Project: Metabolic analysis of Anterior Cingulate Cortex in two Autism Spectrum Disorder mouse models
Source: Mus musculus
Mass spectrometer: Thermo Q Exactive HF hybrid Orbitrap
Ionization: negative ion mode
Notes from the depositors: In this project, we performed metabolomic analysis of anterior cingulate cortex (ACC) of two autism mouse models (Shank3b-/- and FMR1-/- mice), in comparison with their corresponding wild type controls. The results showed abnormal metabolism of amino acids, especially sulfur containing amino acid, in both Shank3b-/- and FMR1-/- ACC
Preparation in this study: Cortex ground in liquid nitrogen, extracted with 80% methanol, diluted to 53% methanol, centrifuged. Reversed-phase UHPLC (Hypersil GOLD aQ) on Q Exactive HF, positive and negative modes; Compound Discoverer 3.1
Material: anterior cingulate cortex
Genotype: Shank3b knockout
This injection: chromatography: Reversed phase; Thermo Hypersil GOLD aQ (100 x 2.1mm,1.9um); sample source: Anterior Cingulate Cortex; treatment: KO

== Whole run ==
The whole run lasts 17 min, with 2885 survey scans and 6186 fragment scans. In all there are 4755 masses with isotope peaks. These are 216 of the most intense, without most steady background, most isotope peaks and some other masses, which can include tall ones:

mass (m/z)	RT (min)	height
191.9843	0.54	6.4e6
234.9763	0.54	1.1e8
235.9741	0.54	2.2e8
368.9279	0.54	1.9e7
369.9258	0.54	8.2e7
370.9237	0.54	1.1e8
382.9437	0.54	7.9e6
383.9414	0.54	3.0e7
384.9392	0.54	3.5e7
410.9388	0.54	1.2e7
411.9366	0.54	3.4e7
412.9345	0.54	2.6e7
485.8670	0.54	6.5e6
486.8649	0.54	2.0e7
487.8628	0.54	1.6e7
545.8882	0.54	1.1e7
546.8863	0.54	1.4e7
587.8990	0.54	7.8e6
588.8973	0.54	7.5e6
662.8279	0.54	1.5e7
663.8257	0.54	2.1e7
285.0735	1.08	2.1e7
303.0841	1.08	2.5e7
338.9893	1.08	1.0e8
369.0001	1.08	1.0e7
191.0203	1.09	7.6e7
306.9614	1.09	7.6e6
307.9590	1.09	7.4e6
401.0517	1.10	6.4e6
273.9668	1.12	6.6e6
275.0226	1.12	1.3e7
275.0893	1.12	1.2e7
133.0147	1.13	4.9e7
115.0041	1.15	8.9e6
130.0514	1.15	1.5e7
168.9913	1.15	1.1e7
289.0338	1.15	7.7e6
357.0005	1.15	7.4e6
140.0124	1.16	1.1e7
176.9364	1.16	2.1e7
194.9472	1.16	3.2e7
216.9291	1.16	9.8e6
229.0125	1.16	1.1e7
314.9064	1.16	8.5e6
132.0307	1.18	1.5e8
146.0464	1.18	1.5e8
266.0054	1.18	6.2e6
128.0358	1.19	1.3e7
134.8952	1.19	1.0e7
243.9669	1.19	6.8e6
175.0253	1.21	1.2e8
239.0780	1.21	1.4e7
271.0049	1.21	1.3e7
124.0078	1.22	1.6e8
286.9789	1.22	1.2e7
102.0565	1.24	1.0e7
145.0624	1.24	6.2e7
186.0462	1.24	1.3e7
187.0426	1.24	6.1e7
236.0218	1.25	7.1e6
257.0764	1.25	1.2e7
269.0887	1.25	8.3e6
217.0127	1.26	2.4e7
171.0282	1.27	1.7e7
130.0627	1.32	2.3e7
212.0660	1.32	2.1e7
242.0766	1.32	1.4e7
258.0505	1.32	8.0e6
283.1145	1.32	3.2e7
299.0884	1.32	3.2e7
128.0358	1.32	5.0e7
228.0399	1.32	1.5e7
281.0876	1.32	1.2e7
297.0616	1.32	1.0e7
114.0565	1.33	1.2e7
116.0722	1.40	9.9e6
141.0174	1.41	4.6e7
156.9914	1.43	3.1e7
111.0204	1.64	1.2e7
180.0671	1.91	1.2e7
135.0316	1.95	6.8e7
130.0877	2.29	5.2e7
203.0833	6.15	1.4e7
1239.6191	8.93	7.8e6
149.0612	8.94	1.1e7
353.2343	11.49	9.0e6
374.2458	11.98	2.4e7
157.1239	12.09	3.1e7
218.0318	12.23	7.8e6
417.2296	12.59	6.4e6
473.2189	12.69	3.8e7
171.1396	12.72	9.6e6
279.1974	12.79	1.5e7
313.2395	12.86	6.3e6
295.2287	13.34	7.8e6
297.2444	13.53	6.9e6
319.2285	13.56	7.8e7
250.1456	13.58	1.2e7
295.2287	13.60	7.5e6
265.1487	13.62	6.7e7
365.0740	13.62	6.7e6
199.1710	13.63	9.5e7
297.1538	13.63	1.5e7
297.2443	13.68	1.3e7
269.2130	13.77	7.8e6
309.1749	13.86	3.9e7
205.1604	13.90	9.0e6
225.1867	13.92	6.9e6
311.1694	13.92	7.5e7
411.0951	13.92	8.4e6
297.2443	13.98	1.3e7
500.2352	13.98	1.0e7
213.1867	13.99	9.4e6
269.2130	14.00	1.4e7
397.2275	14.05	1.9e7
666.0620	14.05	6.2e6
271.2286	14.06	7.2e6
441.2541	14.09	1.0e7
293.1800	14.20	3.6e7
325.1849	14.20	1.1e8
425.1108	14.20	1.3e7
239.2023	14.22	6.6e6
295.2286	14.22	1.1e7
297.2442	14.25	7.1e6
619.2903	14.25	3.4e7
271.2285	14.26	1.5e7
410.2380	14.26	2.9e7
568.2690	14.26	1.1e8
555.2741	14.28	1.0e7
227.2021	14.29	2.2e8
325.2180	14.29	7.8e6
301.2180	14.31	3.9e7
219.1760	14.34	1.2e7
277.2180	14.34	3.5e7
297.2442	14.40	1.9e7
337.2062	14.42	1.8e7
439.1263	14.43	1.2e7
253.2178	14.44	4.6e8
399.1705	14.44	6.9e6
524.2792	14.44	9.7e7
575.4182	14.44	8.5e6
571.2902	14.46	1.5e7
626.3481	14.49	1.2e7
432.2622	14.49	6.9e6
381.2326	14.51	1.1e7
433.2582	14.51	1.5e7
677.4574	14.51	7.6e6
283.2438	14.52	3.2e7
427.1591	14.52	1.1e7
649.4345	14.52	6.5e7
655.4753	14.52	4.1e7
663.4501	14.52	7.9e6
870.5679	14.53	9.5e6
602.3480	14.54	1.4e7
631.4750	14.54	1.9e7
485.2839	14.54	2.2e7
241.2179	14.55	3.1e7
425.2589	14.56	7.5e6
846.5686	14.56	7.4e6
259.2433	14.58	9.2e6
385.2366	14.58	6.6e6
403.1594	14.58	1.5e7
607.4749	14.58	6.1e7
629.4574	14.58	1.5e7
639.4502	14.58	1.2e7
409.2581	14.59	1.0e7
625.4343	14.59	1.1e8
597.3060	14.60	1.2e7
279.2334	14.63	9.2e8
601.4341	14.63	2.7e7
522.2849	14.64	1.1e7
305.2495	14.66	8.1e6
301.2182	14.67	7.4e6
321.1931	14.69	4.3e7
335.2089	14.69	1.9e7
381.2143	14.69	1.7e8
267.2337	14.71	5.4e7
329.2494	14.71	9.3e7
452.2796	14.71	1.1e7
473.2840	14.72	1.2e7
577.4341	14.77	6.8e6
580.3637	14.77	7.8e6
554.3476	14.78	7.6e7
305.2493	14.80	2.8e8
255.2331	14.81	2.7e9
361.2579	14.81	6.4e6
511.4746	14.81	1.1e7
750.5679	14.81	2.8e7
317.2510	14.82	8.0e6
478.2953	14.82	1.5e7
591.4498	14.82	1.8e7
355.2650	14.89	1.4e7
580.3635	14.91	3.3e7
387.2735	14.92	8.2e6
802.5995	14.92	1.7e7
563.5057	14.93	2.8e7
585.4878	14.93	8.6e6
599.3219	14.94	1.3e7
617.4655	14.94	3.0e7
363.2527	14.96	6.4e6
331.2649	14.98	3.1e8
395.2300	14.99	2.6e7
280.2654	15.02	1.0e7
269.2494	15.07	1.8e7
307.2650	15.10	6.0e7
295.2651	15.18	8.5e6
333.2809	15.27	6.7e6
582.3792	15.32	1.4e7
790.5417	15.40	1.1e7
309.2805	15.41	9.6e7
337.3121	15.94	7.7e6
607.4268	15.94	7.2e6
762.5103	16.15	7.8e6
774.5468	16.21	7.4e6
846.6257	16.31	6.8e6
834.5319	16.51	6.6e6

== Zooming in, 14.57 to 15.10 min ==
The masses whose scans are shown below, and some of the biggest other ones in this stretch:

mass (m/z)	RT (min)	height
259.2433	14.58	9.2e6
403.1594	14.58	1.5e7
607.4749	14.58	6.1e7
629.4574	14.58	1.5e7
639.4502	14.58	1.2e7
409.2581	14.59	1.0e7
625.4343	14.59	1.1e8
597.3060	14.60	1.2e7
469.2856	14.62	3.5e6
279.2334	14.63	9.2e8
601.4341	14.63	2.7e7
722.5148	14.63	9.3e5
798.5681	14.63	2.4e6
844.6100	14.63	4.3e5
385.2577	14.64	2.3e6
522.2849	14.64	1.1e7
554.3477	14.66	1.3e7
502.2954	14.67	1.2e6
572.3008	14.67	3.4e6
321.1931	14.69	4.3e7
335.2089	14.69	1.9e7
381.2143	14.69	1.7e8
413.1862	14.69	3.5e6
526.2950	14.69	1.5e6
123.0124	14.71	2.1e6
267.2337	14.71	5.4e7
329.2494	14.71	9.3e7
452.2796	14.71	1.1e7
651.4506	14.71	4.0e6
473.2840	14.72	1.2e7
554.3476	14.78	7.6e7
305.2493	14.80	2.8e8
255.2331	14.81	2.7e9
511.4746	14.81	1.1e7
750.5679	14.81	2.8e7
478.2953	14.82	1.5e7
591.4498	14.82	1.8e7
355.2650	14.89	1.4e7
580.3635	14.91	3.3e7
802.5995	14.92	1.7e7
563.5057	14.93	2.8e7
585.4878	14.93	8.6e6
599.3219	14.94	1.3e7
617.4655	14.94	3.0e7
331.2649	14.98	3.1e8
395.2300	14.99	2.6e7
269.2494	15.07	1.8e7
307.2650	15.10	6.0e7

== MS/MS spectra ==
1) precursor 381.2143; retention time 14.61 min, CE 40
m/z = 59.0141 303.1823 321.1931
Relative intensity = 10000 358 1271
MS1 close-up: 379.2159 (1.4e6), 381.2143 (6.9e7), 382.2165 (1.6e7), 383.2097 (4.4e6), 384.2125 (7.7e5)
Best ion formula, uncertain: C17H33O9-. A better scan would help confirm this.
Peaks: 59.0141 = C2H3O2-; 321.1931 = C15H29O7- (loss of C2H4O2)

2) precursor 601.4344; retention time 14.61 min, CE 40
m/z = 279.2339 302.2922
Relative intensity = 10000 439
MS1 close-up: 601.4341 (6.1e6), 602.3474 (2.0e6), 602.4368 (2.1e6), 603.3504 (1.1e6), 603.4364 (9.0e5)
Tentative formulas, best first: C33H61O9-, score 0.57. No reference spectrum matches.

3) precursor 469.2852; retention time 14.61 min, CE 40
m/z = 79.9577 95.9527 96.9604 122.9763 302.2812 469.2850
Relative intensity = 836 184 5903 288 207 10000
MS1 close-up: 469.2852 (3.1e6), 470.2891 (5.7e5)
Composition C22H45O8S-; not identified further. Likely class: Organic sulfuric acids and derivatives.
Peaks: 96.9604 = HO4S-; 122.9763 = C2H3O4S-; 469.2850 = C22H45O8S- (precursor)

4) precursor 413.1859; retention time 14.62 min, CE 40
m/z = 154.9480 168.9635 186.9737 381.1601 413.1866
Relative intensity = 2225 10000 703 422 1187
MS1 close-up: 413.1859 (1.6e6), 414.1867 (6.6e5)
Tentative formulas, best first: C17H33O9S-, score 0.08. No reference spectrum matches.

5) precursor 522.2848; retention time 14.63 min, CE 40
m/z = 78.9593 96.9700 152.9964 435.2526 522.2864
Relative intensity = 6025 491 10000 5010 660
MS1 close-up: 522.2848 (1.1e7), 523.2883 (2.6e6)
[M-H]- of LPS 18:1, C24H46NO9P.
Peaks: 78.9593 = O3P-; 96.9700 = H2O4P-; 152.9964 = C3H6O5P-; 435.2526 = C21H40O7P- (loss of C3H5NO2); 522.2864 = C24H45NO9P- (precursor)

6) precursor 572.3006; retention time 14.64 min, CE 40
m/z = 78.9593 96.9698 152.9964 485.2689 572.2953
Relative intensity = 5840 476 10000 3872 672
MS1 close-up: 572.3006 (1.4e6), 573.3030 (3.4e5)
Composition C28H47NO9P-; not identified further. Likely class: Glycerophospholipids.
Peaks: 78.9593 = O3P-; 96.9698 = H2O4P-; 152.9964 = C3H6O5P-; 485.2689 = C25H42O7P- (loss of C3H5NO2); 572.2953 = C28H47NO9P- (precursor)

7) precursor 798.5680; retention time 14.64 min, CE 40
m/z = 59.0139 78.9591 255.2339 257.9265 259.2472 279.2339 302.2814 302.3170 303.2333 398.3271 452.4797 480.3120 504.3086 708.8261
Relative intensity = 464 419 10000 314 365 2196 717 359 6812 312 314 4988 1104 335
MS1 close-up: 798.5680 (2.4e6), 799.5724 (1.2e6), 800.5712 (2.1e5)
Best ion formula, uncertain: C44H81NO9P-. This ion alone may not settle the call.
Peaks: 59.0139 = C2H3O2-; 78.9591 = O3P-; 255.2339 = C16H31O2-; 279.2339 = C18H31O2-; 303.2333 = C20H31O2-; 480.3120 = C23H47NO7P-

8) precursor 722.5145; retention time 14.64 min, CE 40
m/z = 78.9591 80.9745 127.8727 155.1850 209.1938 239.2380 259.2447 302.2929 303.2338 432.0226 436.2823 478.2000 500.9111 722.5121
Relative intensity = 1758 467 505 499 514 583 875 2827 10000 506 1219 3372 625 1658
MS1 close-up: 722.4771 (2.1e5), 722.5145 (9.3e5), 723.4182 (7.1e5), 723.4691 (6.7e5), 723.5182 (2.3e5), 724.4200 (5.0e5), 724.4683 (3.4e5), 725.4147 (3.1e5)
C41H73NO7P-; most likely C41H74NO7P as [M-H]-. No structure assigned. Likely class: Glycerophospholipids.
Peaks: 78.9591 = O3P-; 80.9745 = H2O3P-; 239.2380 = C16H31O-; 259.2447 = C19H31-; 303.2338 = C20H31O2-; 722.5121 = C41H73NO7P- (precursor)

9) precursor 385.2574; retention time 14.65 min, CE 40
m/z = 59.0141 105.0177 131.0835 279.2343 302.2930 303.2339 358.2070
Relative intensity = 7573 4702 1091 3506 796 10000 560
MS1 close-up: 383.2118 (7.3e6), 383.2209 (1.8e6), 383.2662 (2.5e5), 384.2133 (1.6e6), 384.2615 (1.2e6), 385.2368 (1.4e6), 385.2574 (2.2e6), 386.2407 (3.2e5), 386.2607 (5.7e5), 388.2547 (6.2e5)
No confident formula. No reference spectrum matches.

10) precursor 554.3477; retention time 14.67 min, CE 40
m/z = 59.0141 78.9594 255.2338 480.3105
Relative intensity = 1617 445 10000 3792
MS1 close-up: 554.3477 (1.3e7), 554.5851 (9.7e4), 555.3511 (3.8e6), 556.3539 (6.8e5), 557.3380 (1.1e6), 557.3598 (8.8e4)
Composition C26H53NO9P-; not identified further. Likely class: Glycerophospholipids.
Peaks: 59.0141 = C2H3O2-; 78.9594 = O3P-; 255.2338 = C16H31O2-; 480.3105 = C23H47NO7P- (loss of C3H6O2)

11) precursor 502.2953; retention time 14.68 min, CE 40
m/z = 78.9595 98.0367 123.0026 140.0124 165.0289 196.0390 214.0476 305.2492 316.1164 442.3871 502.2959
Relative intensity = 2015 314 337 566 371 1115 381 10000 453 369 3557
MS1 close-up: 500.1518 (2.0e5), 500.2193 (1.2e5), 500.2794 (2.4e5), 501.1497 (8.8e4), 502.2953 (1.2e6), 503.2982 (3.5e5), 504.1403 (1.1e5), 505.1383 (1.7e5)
Fragments are those of a lysophosphatidylethanolamine. Mass fits LPE 20:3, C25H46NO7P, as [M-H]-. Double-bond position and branching are not determined.
Peaks: 78.9595 = O3P-; 140.0124 = C2H7NO4P-; 196.0390 = C5H11NO5P-; 305.2492 = C20H33O2-; 502.2959 = C25H45NO7P- (precursor)

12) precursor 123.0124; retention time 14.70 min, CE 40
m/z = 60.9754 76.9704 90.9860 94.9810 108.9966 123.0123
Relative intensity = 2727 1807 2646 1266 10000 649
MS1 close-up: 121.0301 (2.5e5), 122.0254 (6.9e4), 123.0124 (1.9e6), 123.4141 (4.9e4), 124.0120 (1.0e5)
Best ion formula, uncertain: C3H7O3S-.
Peaks: 60.9754 = CHOS- (loss of C2H6O2); 76.9704 = CHO2S- (loss of C2H6O); 90.9860 = C2H3O2S- (loss of CH4O); 94.9810 = CH3O3S- (loss of C2H4); 108.9966 = C2H5O3S- (loss of CH2); 123.0123 = C3H7O3S- (precursor)

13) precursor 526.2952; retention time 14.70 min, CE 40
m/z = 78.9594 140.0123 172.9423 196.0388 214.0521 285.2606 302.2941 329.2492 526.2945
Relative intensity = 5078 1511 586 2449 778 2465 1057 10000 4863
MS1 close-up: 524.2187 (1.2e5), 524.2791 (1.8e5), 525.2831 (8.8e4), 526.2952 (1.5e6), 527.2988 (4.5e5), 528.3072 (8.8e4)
Level 3: LPE 22:5 | C27H46NO7P | [M-H]-.
Peaks: 78.9594 = O3P-; 140.0123 = C2H7NO4P-; 196.0388 = C5H11NO5P-; 214.0521 = C12H8NO3-; 285.2606 = C21H33-; 329.2492 = C22H33O2-; 526.2945 = C27H45NO7P- (precursor)

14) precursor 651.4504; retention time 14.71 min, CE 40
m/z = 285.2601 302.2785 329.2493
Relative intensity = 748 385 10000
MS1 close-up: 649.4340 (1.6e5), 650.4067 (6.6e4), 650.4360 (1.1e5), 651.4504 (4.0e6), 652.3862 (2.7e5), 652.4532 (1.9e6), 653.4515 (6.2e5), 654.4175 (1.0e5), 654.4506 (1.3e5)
Tentative formulas, best first: C37H63O9-, score 0.71. The first would be C37H64O9 as [M-H]-. Assuming C37H63O9-: assigned product ions: 329.2493 C22H33O2-, 285.2601 C21H33-. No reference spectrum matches.

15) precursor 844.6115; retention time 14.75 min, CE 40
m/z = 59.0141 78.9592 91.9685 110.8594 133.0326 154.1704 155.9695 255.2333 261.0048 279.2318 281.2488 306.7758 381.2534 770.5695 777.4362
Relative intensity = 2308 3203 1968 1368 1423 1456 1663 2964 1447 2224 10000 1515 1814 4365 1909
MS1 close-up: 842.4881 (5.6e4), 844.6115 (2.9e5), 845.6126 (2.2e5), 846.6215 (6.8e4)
[M+CH3COO]- of PC 18:1_18:1, C44H84NO8P (rule-based lipid annotation). Double-bond positions are not determined.
Peaks: 59.0141 = C2H3O2-; 78.9592 = O3P-; 255.2333 = C16H31O2-; 281.2488 = C18H33O2-; 381.2534 = C21H35NO5-•

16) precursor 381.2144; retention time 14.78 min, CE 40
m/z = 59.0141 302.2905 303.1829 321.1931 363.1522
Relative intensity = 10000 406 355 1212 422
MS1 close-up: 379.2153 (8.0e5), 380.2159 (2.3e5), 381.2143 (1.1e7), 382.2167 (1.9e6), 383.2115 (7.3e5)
Best ion formula, uncertain: C17H33O9-. A better scan would help confirm this.
Peaks: 59.0141 = C2H3O2-; 321.1931 = C15H29O7- (loss of C2H4O2)

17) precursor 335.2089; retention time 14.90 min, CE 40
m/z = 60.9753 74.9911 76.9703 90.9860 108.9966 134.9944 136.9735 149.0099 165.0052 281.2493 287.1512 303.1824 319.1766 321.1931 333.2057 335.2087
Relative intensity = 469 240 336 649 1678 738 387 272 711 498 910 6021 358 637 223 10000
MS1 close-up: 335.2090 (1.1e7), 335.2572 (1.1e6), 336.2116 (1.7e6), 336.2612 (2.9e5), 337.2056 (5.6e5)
Best ion formula, uncertain: C16H31O7-. This ion alone may not settle the call.
Peaks: 134.9944 = C3H3O6-; 149.0099 = C4H5O6-; 165.0052 = C4H5O7-; 287.1512 = C14H23O6-; 303.1824 = C15H27O6- (loss of CH4O); 319.1766 = C15H27O7- (loss of CH4); 321.1931 = C15H29O7- (loss of CH2)

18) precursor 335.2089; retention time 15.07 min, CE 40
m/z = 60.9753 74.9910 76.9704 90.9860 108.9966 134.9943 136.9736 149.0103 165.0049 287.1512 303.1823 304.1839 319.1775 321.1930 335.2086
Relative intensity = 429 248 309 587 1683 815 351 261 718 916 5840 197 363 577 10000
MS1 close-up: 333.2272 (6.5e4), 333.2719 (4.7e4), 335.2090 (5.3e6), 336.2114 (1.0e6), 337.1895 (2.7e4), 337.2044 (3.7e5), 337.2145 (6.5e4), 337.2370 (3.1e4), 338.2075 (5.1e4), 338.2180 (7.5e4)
Best ion formula, uncertain: C16H31O7-. This ion alone may not settle the call.
Peaks: 134.9943 = C3H3O6-; 149.0103 = C4H5O6-; 165.0049 = C4H5O7-; 287.1512 = C14H23O6-; 303.1823 = C15H27O6- (loss of CH4O); 319.1775 = C15H27O7- (loss of CH4); 321.1930 = C15H29O7- (loss of CH2); 335.2086 = C16H31O7- (precursor)

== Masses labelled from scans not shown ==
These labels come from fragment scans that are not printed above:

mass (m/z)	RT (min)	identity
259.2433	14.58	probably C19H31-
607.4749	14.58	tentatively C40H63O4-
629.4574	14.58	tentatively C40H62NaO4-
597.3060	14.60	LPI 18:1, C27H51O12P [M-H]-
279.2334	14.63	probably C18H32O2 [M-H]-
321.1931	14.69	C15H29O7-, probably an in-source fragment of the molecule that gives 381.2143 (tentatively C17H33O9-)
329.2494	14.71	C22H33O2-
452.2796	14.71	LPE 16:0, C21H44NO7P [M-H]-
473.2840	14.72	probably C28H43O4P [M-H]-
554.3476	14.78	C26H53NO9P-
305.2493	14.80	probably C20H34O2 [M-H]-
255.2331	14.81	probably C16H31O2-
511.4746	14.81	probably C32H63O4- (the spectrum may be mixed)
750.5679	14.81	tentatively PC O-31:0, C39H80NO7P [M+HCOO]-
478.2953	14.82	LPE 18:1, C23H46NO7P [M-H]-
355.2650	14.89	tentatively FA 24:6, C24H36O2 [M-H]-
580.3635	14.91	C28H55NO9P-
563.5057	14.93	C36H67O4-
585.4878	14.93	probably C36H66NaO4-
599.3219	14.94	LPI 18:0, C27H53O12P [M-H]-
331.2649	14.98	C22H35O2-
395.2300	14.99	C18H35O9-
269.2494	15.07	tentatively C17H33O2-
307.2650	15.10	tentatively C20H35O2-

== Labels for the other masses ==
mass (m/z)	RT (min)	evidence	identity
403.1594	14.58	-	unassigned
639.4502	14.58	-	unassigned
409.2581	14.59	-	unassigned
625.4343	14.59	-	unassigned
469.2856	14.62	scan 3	C22H45O8S-
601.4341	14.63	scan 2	unassigned
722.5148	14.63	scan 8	probably C41H74NO7P [M-H]-
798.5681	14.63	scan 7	tentatively C44H81NO9P-
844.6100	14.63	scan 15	PC 18:1_18:1, C44H84NO8P [M+CH3COO]-
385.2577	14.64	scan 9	unassigned
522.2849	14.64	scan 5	LPS 18:1, C24H46NO9P [M-H]-
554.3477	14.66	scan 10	C26H53NO9P-
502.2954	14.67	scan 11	LPE 20:3, C25H46NO7P [M-H]-
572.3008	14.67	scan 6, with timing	probably [M+HCOO]- of the molecule that gives 526.2950 (LPE 22:5)
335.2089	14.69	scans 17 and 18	tentatively C16H31O7-
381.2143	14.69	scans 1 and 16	tentatively C17H33O9-
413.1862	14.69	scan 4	unassigned
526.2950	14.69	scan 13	LPE 22:5, C27H46NO7P [M-H]-
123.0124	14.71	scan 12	tentatively C3H7O3S-
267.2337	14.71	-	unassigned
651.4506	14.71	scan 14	unassigned
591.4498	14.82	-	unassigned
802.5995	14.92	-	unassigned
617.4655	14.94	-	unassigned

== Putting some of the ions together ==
- At 14.69 min, 2 masses probably come from one molecule, LPE 22:5 (C27H46NO7P): 526.2950 [M-H]- and 572.3008 [M+HCOO]-.